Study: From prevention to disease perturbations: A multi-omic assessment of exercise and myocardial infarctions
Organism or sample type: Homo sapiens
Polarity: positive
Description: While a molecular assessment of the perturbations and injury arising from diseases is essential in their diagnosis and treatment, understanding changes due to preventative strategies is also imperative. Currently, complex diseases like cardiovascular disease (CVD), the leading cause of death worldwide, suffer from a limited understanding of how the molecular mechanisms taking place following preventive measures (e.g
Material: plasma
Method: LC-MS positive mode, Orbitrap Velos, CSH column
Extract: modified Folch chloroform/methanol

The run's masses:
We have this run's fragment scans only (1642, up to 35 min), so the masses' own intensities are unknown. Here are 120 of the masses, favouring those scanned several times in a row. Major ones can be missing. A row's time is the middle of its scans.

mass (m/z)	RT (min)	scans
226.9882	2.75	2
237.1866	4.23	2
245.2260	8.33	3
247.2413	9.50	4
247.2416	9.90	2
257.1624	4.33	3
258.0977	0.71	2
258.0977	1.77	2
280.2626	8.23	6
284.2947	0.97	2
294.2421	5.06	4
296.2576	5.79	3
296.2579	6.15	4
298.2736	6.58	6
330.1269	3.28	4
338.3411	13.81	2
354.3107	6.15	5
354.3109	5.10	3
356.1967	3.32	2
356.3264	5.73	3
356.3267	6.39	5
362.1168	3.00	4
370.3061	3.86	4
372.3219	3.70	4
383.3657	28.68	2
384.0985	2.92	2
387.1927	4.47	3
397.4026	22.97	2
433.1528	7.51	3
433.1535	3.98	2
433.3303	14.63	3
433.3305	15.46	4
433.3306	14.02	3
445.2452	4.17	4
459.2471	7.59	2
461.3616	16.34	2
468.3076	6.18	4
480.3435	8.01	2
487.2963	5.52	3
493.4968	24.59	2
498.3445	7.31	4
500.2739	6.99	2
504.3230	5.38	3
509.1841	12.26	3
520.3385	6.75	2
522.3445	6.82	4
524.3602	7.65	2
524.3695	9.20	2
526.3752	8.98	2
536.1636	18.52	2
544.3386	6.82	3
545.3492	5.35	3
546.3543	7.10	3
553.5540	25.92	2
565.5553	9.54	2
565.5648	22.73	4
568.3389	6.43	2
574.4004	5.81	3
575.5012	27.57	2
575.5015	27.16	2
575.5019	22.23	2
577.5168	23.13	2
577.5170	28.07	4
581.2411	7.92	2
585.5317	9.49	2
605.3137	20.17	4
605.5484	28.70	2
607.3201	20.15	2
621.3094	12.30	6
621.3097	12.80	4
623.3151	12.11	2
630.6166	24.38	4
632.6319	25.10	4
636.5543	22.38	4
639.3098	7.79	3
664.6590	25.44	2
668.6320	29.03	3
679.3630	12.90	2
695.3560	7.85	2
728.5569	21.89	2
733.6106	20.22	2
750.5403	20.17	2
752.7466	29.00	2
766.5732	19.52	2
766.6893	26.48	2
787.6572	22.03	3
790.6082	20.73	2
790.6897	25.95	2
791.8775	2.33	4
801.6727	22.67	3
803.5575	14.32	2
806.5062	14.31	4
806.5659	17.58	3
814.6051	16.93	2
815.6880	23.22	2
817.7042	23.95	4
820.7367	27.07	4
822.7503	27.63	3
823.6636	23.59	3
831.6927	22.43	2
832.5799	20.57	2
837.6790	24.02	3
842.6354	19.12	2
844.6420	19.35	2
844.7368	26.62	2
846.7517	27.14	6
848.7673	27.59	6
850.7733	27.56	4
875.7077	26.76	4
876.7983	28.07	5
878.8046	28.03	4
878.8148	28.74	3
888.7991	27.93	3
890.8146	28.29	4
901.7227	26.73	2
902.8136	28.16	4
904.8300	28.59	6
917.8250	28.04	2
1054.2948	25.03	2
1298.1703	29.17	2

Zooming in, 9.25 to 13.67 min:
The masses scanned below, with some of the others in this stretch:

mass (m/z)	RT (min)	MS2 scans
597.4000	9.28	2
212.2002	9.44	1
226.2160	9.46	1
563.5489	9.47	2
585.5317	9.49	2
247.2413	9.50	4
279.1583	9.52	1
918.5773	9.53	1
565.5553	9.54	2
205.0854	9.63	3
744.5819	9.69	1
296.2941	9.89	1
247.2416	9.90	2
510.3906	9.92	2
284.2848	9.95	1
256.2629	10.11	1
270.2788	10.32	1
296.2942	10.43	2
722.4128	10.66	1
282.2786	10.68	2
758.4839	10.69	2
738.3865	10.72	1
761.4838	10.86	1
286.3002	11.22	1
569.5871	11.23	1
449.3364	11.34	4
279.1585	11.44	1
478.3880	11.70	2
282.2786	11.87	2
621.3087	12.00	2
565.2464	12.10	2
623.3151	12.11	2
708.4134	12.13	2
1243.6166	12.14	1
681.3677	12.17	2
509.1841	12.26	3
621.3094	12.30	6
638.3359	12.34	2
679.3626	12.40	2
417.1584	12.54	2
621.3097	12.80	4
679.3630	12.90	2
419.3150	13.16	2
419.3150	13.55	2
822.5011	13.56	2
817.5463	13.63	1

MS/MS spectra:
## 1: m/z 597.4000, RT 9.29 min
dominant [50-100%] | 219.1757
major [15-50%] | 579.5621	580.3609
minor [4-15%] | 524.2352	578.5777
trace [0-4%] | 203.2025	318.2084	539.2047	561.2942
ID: Ion formula probably C34H53N4O5+. Another ion of the same compound would help confirm this.

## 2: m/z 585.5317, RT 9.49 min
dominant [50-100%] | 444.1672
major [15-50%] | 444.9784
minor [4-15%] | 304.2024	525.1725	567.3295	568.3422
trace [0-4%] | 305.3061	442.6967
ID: Composition C36H70N2NaO2+; not identified further. Another ion of the same compound would help confirm this. Some main peaks are unassigned, so the spectrum may be mixed.

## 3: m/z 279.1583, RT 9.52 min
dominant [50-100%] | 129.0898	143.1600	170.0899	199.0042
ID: Ion formula probably C16H23O4+.

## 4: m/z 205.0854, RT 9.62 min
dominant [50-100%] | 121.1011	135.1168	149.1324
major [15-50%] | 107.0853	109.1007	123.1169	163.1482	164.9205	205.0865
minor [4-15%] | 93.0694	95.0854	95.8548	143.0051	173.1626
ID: Composition C12H13O3+; not identified further.

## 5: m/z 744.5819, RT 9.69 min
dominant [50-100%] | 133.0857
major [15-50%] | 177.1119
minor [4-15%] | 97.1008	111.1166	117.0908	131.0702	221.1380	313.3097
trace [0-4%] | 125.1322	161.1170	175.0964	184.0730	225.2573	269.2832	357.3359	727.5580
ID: [M+NH4]+ of C38H78O12; a weak lead is CCCCCCCCCCCCCCCCOCCOCCOCCOCCOCCOCCOCCOCCOCCOCCOCCO or something close to it. Confidence 0.62.
Annotated peaks:
  m/z 313.3097 C20H41O2+
  m/z 221.1380 C10H21O5+
  m/z 177.1119 C8H17O4+
  m/z 133.0857 C6H13O3+
  m/z 131.0702 C6H11O3+
  m/z 117.0908 C6H13O2+
  m/z 111.1166 C8H15+
  m/z 97.1008 C7H13+

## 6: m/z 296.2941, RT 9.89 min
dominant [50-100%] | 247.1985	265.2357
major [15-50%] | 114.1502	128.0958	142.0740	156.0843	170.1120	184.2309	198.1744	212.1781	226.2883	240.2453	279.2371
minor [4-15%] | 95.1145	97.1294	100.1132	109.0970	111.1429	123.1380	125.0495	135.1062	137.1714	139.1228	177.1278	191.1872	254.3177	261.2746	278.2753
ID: Ion formula probably C19H38NO+. A better scan would help confirm this. Some main peaks are unassigned, so the spectrum may be mixed.

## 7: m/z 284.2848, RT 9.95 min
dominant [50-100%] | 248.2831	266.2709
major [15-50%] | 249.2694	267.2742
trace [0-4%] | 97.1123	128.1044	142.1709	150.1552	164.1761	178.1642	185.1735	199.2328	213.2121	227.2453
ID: Ion formula probably C18H36NO+. What was isolated is the M+2 isotope of that ion.

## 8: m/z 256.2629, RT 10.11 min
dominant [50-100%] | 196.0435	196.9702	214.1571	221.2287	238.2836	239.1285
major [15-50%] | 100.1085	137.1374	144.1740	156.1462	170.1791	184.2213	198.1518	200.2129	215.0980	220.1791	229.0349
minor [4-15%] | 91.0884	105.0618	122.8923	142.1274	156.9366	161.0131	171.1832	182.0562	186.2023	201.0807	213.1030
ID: Ion formula probably C16H34NO+. A better scan would help confirm this.

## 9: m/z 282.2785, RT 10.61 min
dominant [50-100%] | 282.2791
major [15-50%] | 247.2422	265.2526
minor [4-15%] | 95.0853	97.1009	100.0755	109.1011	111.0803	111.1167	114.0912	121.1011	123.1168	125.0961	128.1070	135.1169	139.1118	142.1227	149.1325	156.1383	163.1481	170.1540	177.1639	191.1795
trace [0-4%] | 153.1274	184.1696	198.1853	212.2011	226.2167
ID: A weak lead: FA 18:1 amide, C18H35NO, [M+H]+. Confidence 0.61.
Annotated peaks:
  m/z 282.2791 precursor
  m/z 265.2526 C18H33O+ (NH3 lost)
  m/z 247.2422 C18H31+ (H2O + NH3 lost)
  m/z 226.2167 C14H28NO+ (C4H8 lost)
  m/z 212.2011 C13H26NO+ (C5H10 lost)
  m/z 198.1853 C12H24NO+ (C6H12 lost)
  m/z 184.1696 C11H22NO+ (C7H14 lost)
  m/z 170.1540 C10H20NO+
  m/z 156.1383 C9H18NO+
  m/z 153.1274 C10H17O+
  m/z 149.1325 C11H17+
  m/z 142.1227 C8H16NO+
  m/z 139.1118 C9H15O+
  m/z 135.1169 C10H15+
  m/z 128.1070 C7H14NO+
  m/z 125.0961 C8H13O+
  m/z 123.1168 C9H15+
  m/z 121.1011 C9H13+
  m/z 114.0912 C6H12NO+
  m/z 111.1167 C8H15+
  m/z 111.0803 C7H11O+
  m/z 109.1011 C8H13+
  m/z 100.0755 C5H10NO+
  m/z 97.1009 C7H13+
  m/z 95.0853 C7H11+

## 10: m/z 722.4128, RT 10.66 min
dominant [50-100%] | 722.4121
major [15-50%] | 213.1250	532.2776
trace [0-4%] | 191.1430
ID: Tentatively Antioxidant TH-1790, Cc1cc(C(C)(C)C)c(O)c(C)c1Cn1c(=O)n(Cc2c(C)cc(C(C)(C)C)c(O)c2C)c(=O)n(Cc2c(C)cc(C(C)(C)C)c(O)c2C)c1=O (C42H57N3O6, [M+Na]+). Confidence 0.57.
Annotated peaks:
  m/z 722.4121 precursor
  m/z 532.2776 C29H39N3NaO5+
  m/z 213.1250 C13H18NaO+
  m/z 191.1430 C13H19O+
Structure candidates for C42H57N3O6 [M+Na]+, most likely first:
  Antioxidant TH-1790, Cc1cc(C(C)(C)C)c(O)c(C)c1Cn1c(=O)n(Cc2c(C)cc(C(C)(C)C)c(O)c2C)c(=O)n(Cc2c(C)cc(C(C)(C)C)c(O)c2C)c1=O 57%
  CCc1cc(Cn2c(=O)n(Cc3cc(CC)c(O)c(C(C)(C)C)c3)c(=O)n(Cc3cc(CC)c(O)c(C(C)(C)C)c3)c2=O)cc(C(C)(C)C)c1O 4%
  CC(C)c1cc(Cn2c(=O)n(Cc3cc(C(C)C)c(O)c(C(C)C)c3)c(=O)n(Cc3cc(C(C)C)c(O)c(C(C)C)c3)c2=O)cc(C(C)C)c1O 4%
  not listed 35%

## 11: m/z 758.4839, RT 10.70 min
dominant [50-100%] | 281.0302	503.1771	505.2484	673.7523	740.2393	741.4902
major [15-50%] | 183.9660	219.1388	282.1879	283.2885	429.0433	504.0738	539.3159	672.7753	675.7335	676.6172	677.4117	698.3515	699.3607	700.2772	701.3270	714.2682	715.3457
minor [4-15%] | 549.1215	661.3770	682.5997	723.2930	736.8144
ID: Ion formula probably C44H64N5O6+. Another ion of the same compound would help confirm this. Some main peaks are unassigned, so the spectrum may be mixed.

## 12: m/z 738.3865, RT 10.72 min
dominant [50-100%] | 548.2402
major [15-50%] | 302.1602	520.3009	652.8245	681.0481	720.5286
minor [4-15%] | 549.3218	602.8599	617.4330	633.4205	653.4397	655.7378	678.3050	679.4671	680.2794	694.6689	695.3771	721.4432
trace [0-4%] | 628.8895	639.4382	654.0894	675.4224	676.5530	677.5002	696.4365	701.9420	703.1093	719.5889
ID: Appears at about the same time as scan 10, and together they fit one molecule, C42H57N3O6, as [M+Na]+ there and [M+K]+ here. [M+K]+ of C42H57N3O6, probably Antioxidant TH-1790, Cc1cc(C(C)(C)C)c(O)c(C)c1Cn1c(=O)n(Cc2c(C)cc(C(C)(C)C)c(O)c2C)c(=O)n(Cc2c(C)cc(C(C)(C)C)c(O)c2C)c1=O. Another ion of the same compound would help confirm this. Confidence 0.71.
Annotated peaks:
  m/z 617.4330 C39H57N2O4+
  m/z 548.2402 C30H39KNO6+
  m/z 302.1602 C14H24NO6+

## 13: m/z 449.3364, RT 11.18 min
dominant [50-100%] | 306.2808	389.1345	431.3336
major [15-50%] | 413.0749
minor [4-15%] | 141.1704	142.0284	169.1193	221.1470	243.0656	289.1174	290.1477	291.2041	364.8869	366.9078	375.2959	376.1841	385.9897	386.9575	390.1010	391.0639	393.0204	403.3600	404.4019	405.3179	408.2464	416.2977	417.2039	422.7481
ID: Ion formula probably C26H45N2O4+. A better scan would help confirm this. Some main peaks are unassigned, so the spectrum may be mixed.

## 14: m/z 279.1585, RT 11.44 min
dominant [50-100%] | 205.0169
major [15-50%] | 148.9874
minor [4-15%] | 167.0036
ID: Ion formula probably C16H23O4+. A better scan would help confirm this. Some main peaks are unassigned, so the spectrum may be mixed.

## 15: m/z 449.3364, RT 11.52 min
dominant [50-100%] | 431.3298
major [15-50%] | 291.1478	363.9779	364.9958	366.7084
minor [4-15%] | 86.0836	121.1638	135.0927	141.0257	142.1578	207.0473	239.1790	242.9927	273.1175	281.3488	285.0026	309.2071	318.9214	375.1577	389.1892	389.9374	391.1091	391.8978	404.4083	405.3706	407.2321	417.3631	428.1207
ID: Ion formula probably C26H45N2O4+.

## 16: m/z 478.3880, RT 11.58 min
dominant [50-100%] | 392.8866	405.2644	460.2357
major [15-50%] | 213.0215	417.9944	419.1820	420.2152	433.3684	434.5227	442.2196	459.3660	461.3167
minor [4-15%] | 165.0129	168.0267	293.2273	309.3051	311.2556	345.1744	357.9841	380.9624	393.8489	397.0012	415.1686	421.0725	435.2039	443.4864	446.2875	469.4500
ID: Ion formula probably C29H52NO4+. A better scan would help confirm this. Some main peaks are unassigned, so the spectrum may be mixed.

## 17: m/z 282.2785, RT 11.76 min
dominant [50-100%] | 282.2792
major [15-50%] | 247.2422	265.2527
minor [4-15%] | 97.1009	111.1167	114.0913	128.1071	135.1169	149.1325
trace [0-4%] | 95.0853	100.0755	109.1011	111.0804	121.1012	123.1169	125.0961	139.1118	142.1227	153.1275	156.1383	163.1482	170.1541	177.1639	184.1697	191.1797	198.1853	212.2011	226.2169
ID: A weak lead: FA 18:1 amide, C18H35NO, [M+H]+. Confidence 0.61.
Annotated peaks:
  m/z 282.2792 precursor
  m/z 265.2527 C18H33O+ (NH3 lost)
  m/z 247.2422 C18H31+ (H2O + NH3 lost)
  m/z 226.2169 C14H28NO+ (C4H8 lost)
  m/z 212.2011 C13H26NO+ (C5H10 lost)
  m/z 198.1853 C12H24NO+ (C6H12 lost)
  m/z 184.1697 C11H22NO+ (C7H14 lost)
  m/z 170.1541 C10H20NO+
  m/z 156.1383 C9H18NO+
  m/z 153.1275 C10H17O+
  m/z 149.1325 C11H17+
  m/z 142.1227 C8H16NO+
  m/z 139.1118 C9H15O+
  m/z 135.1169 C10H15+
  m/z 128.1071 C7H14NO+
  m/z 125.0961 C8H13O+
  m/z 123.1169 C9H15+
  m/z 121.1012 C9H13+
  m/z 114.0913 C6H12NO+
  m/z 111.1167 C8H15+
  m/z 111.0804 C7H11O+
  m/z 109.1011 C8H13+
  m/z 100.0755 C5H10NO+
  m/z 97.1009 C7H13+
  m/z 95.0853 C7H11+

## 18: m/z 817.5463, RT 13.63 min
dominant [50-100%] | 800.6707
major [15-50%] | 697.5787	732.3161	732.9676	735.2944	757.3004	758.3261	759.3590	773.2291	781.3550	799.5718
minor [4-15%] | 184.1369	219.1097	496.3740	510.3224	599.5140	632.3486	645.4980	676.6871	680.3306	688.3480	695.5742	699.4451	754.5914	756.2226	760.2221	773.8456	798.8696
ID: Ion formula probably C48H73N4O7+. Another ion of the same compound would help confirm this. Some main peaks are unassigned, so the spectrum may be mixed.

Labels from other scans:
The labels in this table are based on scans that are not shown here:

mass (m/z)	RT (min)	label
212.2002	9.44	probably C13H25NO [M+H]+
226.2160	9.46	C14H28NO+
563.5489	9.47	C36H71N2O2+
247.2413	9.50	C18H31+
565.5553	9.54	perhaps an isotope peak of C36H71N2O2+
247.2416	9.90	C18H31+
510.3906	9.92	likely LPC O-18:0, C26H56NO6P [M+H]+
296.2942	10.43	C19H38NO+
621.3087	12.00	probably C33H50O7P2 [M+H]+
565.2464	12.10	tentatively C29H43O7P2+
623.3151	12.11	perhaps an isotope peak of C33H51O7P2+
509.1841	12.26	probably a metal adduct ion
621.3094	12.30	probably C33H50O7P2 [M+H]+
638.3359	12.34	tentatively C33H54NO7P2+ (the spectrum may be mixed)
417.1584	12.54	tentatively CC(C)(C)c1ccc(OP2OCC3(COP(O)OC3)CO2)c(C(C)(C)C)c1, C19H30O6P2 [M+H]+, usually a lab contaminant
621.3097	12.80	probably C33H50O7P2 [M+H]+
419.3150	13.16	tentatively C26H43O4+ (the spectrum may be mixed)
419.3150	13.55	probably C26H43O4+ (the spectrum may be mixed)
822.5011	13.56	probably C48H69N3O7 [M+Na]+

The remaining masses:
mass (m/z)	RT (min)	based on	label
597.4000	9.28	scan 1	tentatively C34H53N4O5+
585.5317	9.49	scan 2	probably C36H70N2NaO2+ (the spectrum may be mixed)
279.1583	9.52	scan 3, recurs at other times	tentatively C16H23O4+ (perhaps background, or a peak's tail)
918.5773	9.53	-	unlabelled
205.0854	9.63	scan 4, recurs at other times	probably C12H13O3+ (perhaps background, or a peak's tail)
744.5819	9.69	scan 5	tentatively CCCCCCCCCCCCCCCCOCCOCCOCCOCCOCCOCCOCCOCCOCCOCCOCCO or an isomer, C38H78O12 [M+NH4]+, usually a lab contaminant
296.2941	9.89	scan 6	tentatively C19H38NO+ (the spectrum may be mixed)
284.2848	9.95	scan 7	perhaps an isotope peak of C18H36NO+
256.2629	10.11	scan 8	tentatively C16H34NO+
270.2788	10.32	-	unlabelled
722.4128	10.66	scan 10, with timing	probably [M+Na]+ of the molecule that gives 738.3865 (likely Antioxidant TH-1790), usually a lab contaminant
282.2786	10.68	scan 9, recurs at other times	tentatively FA 18:1 amide, C18H35NO [M+H]+, usually a lab contaminant (perhaps background, or a peak's tail)
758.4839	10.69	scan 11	tentatively C44H64N5O6+ (the spectrum may be mixed)
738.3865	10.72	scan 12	likely Antioxidant TH-1790, C42H57N3O6 [M+K]+, usually a lab contaminant
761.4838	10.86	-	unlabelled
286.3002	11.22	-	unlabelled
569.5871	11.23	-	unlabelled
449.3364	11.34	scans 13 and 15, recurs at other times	tentatively C26H45N2O4+ (the spectrum may be mixed) (perhaps background, or a peak's tail)
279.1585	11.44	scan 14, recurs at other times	tentatively C16H23O4+ (the spectrum may be mixed) (perhaps background, or a peak's tail)
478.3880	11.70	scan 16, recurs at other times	tentatively C29H52NO4+ (the spectrum may be mixed) (perhaps background, or a peak's tail)
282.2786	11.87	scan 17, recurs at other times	tentatively FA 18:1 amide, C18H35NO [M+H]+, usually a lab contaminant (perhaps background, or a peak's tail)
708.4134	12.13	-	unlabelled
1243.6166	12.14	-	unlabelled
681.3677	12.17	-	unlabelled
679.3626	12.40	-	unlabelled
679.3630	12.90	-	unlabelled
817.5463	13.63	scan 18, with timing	probably [M+NH4]+ of the molecule that gives 822.5011 (C48H69N3O7)

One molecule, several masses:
- At 10.72 min, 2 masses probably come from one molecule, likely Antioxidant TH-1790 (C42H57N3O6), usually a lab contaminant: 738.3865 [M+K]+ and 722.4128 [M+Na]+.
- At 13.56 min, 2 masses probably come from one molecule, C48H69N3O7: 822.5011 [M+Na]+ and 817.5463 [M+NH4]+.